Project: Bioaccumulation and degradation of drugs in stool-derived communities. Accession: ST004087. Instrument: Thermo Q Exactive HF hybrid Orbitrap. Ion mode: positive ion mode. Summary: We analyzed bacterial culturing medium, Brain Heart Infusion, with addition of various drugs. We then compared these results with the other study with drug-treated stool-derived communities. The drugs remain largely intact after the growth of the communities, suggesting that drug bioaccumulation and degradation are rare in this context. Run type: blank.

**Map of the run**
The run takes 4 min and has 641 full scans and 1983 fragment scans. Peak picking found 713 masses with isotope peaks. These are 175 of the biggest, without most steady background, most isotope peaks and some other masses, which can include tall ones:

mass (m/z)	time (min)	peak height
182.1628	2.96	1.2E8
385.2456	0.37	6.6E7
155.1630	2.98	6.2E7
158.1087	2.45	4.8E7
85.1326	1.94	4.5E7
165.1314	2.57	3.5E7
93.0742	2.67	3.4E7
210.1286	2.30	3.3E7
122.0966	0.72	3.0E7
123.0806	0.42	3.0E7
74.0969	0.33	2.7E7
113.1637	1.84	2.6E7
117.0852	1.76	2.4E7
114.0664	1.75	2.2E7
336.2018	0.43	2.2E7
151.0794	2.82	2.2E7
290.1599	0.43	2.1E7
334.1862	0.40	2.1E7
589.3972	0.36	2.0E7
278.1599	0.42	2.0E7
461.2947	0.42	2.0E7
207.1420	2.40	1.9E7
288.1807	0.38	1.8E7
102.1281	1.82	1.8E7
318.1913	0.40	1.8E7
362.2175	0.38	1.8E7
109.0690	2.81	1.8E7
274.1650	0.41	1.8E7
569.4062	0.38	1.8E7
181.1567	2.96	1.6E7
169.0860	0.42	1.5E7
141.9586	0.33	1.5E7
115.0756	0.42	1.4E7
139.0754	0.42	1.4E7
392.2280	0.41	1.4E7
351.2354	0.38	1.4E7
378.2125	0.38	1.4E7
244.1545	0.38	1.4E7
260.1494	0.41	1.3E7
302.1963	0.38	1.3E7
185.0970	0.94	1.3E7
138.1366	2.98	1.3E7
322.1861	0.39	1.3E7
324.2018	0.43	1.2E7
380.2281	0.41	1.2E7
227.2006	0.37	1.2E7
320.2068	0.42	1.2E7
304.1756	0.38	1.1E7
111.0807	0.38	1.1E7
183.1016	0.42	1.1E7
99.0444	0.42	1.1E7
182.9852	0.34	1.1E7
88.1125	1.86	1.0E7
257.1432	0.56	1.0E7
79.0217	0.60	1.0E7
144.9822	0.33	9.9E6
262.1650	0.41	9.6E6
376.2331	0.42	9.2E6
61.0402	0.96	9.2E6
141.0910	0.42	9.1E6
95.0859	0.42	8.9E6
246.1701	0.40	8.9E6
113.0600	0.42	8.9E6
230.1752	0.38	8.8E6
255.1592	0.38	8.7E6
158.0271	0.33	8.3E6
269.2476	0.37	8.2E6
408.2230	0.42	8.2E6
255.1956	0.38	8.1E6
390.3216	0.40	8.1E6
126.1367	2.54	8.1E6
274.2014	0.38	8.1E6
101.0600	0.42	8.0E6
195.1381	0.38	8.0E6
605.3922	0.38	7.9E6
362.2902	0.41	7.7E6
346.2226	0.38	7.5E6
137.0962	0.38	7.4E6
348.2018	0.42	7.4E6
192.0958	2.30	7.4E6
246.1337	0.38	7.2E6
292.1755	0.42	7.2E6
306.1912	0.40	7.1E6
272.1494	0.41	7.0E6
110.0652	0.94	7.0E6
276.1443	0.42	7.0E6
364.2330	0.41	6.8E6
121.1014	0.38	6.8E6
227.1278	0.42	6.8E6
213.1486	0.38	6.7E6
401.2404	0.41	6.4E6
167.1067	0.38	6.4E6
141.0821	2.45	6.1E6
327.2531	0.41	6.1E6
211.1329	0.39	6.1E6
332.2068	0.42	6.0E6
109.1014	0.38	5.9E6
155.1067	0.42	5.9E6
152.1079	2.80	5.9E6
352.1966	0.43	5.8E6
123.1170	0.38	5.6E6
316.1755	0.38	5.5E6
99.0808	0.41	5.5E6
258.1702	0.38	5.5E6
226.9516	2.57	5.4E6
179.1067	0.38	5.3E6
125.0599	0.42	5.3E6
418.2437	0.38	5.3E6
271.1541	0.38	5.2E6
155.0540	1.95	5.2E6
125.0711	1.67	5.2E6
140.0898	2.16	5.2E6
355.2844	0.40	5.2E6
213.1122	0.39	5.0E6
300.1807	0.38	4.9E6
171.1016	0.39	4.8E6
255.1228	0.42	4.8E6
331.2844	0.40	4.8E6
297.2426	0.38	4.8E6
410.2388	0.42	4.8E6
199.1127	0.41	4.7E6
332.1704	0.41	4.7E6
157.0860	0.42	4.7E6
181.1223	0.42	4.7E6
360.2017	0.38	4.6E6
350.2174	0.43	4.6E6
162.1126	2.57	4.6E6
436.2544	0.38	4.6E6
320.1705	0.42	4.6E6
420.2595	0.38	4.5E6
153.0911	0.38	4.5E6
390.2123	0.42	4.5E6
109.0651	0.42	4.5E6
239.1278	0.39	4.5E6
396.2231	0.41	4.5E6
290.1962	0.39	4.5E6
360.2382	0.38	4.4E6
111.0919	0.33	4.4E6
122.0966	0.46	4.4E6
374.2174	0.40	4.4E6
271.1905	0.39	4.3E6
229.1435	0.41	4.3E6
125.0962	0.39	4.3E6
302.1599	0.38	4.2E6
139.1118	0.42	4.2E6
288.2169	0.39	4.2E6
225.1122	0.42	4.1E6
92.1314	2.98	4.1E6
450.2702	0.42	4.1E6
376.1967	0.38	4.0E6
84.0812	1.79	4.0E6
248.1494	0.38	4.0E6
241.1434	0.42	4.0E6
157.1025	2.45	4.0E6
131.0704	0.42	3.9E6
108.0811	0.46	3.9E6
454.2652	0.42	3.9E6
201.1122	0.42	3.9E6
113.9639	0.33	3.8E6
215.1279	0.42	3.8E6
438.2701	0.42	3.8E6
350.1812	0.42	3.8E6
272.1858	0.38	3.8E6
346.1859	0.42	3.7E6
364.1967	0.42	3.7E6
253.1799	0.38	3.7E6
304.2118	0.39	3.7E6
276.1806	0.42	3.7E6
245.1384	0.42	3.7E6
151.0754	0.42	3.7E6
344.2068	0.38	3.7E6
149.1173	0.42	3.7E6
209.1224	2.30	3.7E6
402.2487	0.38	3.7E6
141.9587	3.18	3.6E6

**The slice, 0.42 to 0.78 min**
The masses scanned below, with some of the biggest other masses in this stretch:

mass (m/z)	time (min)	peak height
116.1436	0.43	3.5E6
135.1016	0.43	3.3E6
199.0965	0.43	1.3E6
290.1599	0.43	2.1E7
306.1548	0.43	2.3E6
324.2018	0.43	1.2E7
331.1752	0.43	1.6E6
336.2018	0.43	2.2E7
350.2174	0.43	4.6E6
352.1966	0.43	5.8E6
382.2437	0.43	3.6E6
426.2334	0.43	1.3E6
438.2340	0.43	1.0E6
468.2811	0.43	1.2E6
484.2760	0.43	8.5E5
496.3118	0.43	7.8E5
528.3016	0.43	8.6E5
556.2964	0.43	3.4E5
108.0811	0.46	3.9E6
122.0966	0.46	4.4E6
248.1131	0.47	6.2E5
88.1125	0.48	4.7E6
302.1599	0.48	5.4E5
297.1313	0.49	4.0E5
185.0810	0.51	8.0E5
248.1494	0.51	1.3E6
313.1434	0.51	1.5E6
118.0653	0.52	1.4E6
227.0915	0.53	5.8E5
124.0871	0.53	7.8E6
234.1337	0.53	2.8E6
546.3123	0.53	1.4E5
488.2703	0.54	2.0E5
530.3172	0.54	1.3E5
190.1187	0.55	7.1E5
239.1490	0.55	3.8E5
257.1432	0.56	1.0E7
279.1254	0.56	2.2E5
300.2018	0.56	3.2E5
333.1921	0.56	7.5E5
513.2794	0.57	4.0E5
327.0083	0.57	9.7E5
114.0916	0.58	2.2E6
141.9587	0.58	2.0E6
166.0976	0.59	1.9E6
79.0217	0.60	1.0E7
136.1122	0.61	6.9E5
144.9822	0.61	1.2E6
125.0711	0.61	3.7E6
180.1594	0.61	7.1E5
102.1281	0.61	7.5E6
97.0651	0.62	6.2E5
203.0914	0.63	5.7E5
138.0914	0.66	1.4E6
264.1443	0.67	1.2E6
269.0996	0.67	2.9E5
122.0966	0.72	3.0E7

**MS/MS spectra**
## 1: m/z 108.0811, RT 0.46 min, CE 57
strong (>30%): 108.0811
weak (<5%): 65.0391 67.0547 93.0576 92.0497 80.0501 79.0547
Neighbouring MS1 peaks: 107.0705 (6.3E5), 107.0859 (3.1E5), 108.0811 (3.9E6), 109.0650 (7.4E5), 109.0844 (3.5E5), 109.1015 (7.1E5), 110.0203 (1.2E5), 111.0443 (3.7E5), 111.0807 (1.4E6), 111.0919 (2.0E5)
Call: Assigned product ions: 67.0547 C5H7+, 65.0391 C5H5+. Composition C7H10N+; not identified further. Class: Pyridines and derivatives.

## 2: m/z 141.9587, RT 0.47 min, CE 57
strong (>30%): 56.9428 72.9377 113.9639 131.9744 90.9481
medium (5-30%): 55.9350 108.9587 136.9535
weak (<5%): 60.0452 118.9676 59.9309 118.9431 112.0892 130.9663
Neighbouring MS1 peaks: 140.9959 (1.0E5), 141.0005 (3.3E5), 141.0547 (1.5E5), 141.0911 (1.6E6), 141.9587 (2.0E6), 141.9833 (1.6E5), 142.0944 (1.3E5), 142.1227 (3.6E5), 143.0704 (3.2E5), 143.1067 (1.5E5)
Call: Likely inorganic or metal-containing ion.

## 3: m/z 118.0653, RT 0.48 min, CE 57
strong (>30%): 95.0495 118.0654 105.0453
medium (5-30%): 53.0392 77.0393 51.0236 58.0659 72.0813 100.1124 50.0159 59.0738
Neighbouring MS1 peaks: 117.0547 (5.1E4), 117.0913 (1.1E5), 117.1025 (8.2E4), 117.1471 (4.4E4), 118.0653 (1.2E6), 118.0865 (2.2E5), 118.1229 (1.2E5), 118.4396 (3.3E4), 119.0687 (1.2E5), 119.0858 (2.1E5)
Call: Fragment formulas: 77.0393 C6H5+, 53.0392 C4H5+. Ion formula probably C8H8N+.

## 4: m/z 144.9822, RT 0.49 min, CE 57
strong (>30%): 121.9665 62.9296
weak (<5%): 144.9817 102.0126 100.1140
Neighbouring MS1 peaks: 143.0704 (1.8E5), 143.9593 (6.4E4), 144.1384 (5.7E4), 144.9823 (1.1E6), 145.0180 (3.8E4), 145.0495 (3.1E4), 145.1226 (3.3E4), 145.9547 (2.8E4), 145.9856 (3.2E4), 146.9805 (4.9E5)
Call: Likely inorganic or metal-containing ion.

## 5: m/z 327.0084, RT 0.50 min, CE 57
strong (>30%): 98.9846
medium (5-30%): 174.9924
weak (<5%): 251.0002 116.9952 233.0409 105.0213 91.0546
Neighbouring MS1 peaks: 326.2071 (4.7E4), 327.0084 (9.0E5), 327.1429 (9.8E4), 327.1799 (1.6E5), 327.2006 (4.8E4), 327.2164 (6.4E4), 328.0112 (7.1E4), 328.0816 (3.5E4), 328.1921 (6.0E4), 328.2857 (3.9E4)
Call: Ion formula probably C9H19Cl3O4P+. Class: Organic phosphoric acids and derivatives.

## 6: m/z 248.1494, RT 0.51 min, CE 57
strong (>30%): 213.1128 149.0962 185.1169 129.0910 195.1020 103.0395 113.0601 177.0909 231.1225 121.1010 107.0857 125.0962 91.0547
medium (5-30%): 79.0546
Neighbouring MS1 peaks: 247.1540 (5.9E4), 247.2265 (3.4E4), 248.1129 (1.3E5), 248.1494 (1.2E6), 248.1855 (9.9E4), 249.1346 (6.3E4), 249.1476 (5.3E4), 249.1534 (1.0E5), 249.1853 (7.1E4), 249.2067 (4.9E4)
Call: Ion C11H22NO5+, likely [M+NH4]+ of C11H18O5; structure open.

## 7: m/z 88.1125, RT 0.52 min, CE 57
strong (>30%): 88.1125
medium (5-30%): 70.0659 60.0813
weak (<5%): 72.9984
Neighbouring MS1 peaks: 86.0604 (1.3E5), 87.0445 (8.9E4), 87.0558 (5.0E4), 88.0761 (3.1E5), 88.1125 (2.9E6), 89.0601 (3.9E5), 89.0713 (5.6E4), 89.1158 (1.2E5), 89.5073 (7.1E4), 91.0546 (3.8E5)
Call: Ion C5H14N+, likely [M+H]+ of C5H13N; structure open.

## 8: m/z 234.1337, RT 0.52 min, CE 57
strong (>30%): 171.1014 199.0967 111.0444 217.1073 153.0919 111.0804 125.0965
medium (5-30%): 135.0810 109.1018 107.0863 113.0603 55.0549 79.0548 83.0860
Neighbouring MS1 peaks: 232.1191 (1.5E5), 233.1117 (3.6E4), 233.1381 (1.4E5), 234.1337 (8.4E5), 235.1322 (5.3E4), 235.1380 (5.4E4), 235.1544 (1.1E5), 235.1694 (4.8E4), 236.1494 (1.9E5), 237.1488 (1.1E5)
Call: Fragments: 217.1073 C10H17O5+, 199.0967 C10H15O4+, 171.1014 C9H15O3+, 153.0919 C9H13O2+, 111.0804 C7H11O+, 111.0444 C6H7O2+. Ion C10H20NO5+, likely [M+NH4]+ of C10H16O5; structure open.

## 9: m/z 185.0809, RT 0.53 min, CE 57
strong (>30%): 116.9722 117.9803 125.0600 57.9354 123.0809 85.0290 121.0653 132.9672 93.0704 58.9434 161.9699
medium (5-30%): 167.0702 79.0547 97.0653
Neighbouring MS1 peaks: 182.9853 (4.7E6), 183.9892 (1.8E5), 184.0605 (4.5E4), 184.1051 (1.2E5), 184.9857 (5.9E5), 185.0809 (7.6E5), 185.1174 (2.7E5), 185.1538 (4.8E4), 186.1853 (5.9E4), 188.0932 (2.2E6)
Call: Composition C9H13O4+; not identified further. The spectrum may be mixed.
Chance of each structure for C9H12O4 [M+H]+: Asperochrin C, CC(=O)CC1=CC(O)C(C)OC1=O, p=0.07; Asperlactone, CC(O)C1C=C(C2OC2C)C(=O)O1, p=0.05; Ficifuranone A, CC1=C(CCCC(=O)O)COC1=O, p=0.04; other, p=0.84

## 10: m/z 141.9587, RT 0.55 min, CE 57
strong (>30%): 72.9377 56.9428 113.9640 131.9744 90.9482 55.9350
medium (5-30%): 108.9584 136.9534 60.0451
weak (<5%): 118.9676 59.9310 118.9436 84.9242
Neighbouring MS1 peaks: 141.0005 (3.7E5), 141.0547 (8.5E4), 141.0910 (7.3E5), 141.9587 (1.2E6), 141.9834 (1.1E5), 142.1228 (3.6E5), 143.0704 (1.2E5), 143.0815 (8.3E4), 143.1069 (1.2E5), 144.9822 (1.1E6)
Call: Likely inorganic or metal-containing ion.

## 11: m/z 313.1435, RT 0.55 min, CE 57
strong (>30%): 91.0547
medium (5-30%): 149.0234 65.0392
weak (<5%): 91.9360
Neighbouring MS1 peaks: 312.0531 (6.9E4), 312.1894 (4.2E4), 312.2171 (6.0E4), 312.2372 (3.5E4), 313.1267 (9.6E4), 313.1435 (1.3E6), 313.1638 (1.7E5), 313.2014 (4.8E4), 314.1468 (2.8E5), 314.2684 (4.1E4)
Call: [M+H]+ of C19H20O4; probably Benzyl butyl phthalate, CCCCOC(=O)c1ccccc1C(=O)OCc1ccccc1 or a near isomer.

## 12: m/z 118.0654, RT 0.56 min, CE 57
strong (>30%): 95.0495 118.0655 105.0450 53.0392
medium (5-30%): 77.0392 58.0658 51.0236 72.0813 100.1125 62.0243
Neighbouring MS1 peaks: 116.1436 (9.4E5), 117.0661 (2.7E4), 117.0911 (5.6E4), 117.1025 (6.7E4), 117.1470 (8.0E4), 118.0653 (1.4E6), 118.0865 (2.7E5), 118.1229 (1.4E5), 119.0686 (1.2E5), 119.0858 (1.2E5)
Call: Composition C8H8N+; not identified further.

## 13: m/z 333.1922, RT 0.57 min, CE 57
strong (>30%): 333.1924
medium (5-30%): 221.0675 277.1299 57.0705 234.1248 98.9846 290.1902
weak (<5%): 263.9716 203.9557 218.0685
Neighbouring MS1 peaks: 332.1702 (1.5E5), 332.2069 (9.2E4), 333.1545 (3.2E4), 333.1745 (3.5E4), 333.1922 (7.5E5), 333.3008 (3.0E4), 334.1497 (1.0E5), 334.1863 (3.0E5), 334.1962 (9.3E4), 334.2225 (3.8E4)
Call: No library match. Tentative formulas, best first: C17H25N4O3+, score 0.64. If right, neutral C17H24N4O3, [M+H]+. Assuming C17H25N4O3+: fragments: 277.1299 C13H17N4O3+, 221.0675 C9H9N4O3+. Losses from the precursor: C4H8 to 277.1299.

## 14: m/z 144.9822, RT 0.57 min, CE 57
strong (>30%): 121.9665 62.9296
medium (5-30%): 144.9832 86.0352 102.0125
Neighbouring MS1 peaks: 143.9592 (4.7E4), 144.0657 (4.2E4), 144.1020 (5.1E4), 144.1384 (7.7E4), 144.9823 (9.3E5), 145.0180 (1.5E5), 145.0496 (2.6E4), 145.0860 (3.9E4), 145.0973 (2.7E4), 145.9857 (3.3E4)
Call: Likely inorganic or metal-containing ion.

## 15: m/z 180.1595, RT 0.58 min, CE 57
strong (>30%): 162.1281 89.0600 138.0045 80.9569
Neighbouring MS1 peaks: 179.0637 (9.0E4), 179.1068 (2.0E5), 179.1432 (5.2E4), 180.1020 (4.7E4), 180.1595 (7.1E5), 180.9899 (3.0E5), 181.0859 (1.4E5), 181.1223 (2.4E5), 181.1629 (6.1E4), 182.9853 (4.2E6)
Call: Ion formula probably C8H22NO3+.

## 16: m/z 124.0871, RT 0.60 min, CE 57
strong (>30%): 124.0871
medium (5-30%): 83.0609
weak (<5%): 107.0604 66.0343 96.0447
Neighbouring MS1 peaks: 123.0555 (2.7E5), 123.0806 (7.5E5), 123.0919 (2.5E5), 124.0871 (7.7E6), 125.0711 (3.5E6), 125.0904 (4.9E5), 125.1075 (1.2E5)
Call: Fragments: 107.0604 C6H7N2+, 83.0609 C4H7N2+, 66.0343 C4H4N+. Composition C6H10N3+; not identified further.

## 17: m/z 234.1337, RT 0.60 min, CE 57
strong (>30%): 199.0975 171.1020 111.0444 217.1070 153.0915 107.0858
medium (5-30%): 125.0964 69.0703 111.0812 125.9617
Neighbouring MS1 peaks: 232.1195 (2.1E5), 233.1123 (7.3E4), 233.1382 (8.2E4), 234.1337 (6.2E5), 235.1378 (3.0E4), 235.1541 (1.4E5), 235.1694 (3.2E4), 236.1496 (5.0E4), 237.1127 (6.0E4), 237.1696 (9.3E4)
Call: Ion C10H20NO5+, likely [M+NH4]+ of C10H16O5; structure open.

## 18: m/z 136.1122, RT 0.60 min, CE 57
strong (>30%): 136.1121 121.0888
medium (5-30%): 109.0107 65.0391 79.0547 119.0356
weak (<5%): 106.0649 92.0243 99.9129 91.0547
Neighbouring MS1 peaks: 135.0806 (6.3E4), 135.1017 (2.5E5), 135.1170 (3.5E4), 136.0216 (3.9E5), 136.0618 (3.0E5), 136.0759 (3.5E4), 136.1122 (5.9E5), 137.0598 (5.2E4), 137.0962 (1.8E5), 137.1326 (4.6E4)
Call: Composition C9H14N+; not identified further.

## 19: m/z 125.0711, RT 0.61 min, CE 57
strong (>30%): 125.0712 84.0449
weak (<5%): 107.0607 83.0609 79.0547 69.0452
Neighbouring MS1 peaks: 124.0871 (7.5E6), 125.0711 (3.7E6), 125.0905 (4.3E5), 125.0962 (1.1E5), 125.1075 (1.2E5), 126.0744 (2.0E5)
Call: Composition C6H9N2O+; not identified further.

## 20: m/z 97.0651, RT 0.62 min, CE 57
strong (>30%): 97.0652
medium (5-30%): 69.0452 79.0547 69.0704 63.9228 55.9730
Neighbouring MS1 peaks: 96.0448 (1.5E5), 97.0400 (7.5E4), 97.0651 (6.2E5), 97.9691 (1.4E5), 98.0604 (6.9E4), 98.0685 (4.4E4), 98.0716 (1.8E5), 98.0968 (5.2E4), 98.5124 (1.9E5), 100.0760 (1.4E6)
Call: Composition C6H9O+; not identified further.

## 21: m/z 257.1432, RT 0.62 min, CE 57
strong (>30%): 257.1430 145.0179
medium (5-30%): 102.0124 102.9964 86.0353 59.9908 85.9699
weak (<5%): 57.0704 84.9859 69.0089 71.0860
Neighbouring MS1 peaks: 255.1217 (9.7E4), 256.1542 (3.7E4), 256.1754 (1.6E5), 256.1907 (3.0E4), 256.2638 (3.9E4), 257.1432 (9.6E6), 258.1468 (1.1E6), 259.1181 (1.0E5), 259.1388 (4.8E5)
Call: Ion C11H21N4OS+, likely [M+H]+ of C11H20N4OS; structure open.
Chance of each structure for C11H20N4OS [M+H]+: CCCCCCCCSc1nc(N)[nH]c(=O)n1 (in silico), p=0.10; CCCCCCCCOc1nc(=S)nc(N)[nH]1 (in silico), p=0.04; other, p=0.86

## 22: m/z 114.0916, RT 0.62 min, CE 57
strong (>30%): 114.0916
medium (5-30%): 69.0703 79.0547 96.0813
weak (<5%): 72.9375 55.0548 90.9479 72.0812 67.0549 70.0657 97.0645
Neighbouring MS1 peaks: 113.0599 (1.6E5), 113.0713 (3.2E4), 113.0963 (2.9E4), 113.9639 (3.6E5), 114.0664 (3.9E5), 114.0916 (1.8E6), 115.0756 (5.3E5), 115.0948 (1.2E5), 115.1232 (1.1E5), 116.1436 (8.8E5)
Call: Composition C6H12NO+; not identified further.

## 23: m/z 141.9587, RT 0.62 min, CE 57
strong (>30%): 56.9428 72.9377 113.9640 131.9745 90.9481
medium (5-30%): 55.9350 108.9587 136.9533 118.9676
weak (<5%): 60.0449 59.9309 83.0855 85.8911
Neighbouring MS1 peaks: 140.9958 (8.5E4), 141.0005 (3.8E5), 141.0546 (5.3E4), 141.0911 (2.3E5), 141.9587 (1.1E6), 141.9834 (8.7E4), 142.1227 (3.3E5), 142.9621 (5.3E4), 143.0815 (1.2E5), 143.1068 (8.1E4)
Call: Likely inorganic or metal-containing ion.

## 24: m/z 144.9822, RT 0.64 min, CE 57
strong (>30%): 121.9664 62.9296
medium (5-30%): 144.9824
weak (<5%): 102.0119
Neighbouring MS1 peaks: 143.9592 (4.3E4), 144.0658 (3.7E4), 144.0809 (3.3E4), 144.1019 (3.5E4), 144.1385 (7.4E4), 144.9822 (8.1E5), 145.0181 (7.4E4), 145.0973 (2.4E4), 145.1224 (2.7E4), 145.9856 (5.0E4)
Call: Likely inorganic or metal-containing ion. A better scan would help confirm this.

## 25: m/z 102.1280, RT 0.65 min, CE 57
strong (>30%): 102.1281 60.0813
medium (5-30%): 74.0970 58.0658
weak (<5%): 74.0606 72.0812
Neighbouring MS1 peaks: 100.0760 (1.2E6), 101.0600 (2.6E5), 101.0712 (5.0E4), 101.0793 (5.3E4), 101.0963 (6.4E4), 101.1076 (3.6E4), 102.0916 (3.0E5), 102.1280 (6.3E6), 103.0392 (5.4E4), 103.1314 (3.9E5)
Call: Assigned ions: 74.0970 C4H12N+, 60.0813 C3H10N+. Composition C6H16N+; not identified further. Class: Organonitrogen compounds.

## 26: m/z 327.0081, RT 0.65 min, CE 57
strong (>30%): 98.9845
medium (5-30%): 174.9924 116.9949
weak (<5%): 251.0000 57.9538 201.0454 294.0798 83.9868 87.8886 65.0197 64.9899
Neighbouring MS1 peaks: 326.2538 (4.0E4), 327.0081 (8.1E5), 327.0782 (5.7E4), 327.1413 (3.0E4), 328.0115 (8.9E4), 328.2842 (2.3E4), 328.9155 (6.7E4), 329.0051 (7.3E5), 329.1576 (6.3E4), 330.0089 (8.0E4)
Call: Ion formula probably C9H19Cl3O4P+. Class: Organic phosphoric acids and derivatives.

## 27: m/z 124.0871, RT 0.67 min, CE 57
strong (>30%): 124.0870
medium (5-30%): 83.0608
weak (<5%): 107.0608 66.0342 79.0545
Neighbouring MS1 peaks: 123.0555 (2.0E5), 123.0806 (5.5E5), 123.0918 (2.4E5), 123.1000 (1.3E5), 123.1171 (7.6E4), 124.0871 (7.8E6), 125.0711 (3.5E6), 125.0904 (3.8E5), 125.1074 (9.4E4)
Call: Composition C6H10N3+; not identified further.

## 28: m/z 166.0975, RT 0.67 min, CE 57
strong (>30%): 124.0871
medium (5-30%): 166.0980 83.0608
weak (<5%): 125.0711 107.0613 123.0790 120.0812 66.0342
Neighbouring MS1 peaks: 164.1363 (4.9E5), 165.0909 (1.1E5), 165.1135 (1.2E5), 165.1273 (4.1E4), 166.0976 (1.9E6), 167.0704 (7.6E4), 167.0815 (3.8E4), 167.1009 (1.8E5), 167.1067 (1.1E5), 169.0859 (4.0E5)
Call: Ion C8H12N3O+, likely [M+H]+ of C8H11N3O; structure open. Class: Organonitrogen compounds.
Chance of each structure for C8H11N3O [M+H]+: N-(4,6-dimethylpyrimidin-2-yl)acetamide, CC(=O)Nc1nc(C)cc(C)n1, p=0.05; N-(2,5-dimethylpyrimidin-4-yl)acetamide, CC(=O)Nc1nc(C)ncc1C (in silico), p=0.05; other, p=0.90

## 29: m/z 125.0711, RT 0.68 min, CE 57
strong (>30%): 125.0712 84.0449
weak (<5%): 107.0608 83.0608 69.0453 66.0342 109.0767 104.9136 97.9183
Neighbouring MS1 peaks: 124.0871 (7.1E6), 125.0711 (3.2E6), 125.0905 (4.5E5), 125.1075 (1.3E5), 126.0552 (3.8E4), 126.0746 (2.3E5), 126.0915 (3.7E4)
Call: Peaks explained: 107.0608 C6H7N2+, 84.0449 C4H6NO+. Composition C6H9N2O+; not identified further.

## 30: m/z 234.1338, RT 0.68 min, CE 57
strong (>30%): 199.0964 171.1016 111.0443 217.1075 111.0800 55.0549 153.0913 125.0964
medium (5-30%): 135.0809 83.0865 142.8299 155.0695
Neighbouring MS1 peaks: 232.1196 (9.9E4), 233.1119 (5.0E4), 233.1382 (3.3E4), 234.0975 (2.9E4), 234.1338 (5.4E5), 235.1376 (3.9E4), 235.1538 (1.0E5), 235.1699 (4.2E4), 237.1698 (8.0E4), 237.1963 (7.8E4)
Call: Ion C10H20NO5+, likely [M+NH4]+ of C10H16O5; structure open.

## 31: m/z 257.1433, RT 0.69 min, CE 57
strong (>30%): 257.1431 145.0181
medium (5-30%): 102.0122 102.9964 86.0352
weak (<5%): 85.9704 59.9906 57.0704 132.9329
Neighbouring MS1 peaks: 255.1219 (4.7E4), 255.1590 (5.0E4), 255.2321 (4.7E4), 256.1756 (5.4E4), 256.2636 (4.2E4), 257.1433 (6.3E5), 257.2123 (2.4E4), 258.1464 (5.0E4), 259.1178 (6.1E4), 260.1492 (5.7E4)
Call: Ion C11H21N4OS+, likely [M+H]+ of C11H20N4OS; structure open.
Chance of each structure for C11H20N4OS [M+H]+: CCCCCCCCSc1nc(N)[nH]c(=O)n1 (in silico), p=0.10; CCCCCCCCOc1nc(=S)nc(N)[nH]1 (in silico), p=0.04; other, p=0.86

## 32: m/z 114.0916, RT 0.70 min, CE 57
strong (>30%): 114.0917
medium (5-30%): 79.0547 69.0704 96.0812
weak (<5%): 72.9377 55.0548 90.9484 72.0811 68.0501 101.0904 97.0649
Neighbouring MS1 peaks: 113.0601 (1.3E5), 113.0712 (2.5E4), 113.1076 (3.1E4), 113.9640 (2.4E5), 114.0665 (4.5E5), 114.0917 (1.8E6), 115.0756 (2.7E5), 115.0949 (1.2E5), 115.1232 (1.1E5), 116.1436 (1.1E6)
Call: Composition C6H12NO+; not identified further.

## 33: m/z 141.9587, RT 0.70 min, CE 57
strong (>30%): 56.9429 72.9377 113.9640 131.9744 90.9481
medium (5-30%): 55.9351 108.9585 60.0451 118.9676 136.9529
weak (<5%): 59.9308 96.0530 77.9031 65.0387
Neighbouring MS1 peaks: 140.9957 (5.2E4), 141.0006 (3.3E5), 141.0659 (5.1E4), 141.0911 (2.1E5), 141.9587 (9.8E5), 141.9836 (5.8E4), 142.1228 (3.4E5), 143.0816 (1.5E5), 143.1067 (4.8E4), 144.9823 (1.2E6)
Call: Likely inorganic or metal-containing ion.

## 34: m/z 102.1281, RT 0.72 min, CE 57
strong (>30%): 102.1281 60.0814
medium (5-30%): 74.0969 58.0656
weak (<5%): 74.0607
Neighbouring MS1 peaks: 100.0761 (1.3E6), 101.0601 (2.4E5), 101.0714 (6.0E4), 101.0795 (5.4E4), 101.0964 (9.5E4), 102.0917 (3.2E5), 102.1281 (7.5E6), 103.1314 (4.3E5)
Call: Fragment formulas: 74.0969 C4H12N+, 60.0814 C3H10N+, 58.0656 C3H8N+. Composition C6H16N+; not identified further. Class: Organonitrogen compounds.

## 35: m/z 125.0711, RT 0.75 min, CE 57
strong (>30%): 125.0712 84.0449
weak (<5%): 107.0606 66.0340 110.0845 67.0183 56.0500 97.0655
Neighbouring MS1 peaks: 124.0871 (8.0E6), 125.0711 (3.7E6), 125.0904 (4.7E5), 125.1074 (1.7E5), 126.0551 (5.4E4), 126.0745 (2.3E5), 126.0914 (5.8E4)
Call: Fragments: 107.0606 C6H7N2+, 84.0449 C4H6NO+. Composition C6H9N2O+; not identified further.

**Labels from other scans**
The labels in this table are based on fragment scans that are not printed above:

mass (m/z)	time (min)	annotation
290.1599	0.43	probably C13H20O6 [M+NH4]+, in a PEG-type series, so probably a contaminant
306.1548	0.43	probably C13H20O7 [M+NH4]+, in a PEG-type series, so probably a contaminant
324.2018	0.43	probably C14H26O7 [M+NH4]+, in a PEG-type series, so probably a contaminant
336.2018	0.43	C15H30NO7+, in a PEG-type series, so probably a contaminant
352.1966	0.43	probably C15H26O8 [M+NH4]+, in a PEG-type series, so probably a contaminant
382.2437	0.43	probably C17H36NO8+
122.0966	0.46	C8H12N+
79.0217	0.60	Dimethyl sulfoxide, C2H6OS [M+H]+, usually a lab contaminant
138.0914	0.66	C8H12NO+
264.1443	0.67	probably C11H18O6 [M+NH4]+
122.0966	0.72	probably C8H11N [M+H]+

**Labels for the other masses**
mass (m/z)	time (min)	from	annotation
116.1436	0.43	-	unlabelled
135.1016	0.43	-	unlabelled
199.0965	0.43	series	probably a PEG-type polymer or detergent, in a series with steps of C2H4O
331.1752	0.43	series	probably a PEG-type polymer or detergent, in a series with steps of C2H4O
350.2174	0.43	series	probably a PEG-type polymer or detergent, in a series with steps of C2H4O
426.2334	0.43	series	probably a PEG-type polymer or detergent, in a series with steps of C2H4O
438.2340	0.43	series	probably a PEG-type polymer or detergent, in a series with steps of C2H4O
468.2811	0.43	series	probably a PEG-type polymer or detergent, in a series with steps of C2H4O
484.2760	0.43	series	probably a PEG-type polymer or detergent, in a series with steps of C2H4O
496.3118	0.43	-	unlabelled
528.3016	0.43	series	probably a PEG-type polymer or detergent, in a series with steps of C2H4O
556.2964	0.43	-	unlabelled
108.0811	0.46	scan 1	C7H10N+
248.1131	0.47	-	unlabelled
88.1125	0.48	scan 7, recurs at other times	probably C5H13N [M+H]+ (perhaps background, or a peak's tail)
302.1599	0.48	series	probably a PEG-type polymer or detergent, in a series with steps of C2H4O
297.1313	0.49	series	probably a PEG-type polymer or detergent, in a series with steps of C2H4O
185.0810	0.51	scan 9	C9H13O4+ (the spectrum may be mixed)
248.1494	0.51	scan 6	probably C11H18O5 [M+NH4]+, in a PEG-type series, so probably a contaminant
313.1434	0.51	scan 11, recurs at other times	likely Benzyl butyl phthalate or an isomer, C19H20O4 [M+H]+, usually a lab contaminant (perhaps background, or a peak's tail)
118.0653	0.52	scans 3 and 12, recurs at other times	tentatively C8H8N+ (perhaps background, or a peak's tail)
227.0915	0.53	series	probably a PEG-type polymer or detergent, in a series with steps of C2H4O
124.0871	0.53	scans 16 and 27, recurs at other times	C6H10N3+ (perhaps background, or a peak's tail)
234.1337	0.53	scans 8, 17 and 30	probably C10H16O5 [M+NH4]+, in a PEG-type series, so probably a contaminant
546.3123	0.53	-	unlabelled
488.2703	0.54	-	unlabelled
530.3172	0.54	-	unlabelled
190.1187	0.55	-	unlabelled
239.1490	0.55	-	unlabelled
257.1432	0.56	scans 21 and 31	probably C11H20N4OS [M+H]+
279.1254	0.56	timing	probably [M+Na]+ of the molecule that gives 257.1432 (C11H20N4OS)
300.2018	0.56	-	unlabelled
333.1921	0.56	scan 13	unlabelled
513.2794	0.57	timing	probably [2M+H]+ of the molecule that gives 257.1432 (C11H20N4OS)
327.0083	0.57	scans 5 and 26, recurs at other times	tentatively C9H19Cl3O4P+ (perhaps background, or a peak's tail)
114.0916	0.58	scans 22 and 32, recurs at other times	C6H12NO+ (perhaps background, or a peak's tail)
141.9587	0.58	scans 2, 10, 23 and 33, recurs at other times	probably an inorganic or metal-containing ion (perhaps background, or a peak's tail)
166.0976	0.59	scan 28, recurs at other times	probably C8H11N3O [M+H]+ (perhaps background, or a peak's tail)
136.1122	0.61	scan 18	C9H14N+
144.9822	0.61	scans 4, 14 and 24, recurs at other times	probably an inorganic or metal-containing ion (perhaps background, or a peak's tail)
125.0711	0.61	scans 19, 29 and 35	C6H9N2O+
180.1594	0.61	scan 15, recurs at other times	tentatively C8H22NO3+ (perhaps background, or a peak's tail)
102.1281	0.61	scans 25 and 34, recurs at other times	C6H16N+ (perhaps background, or a peak's tail)
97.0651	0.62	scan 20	probably C6H9O+
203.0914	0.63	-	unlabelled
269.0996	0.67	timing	probably [M+Na]+ of the molecule that gives 264.1443 (C11H18O6)

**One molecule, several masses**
- At 0.56 min, 3 masses probably come from one molecule, C11H20N4OS: 257.1432 [M+H]+, 279.1254 [M+Na]+ and 513.2794 [2M+H]+.
- At 0.67 min, 2 masses probably come from one molecule, C11H18O6: 264.1443 [M+NH4]+ and 269.0996 [M+Na]+.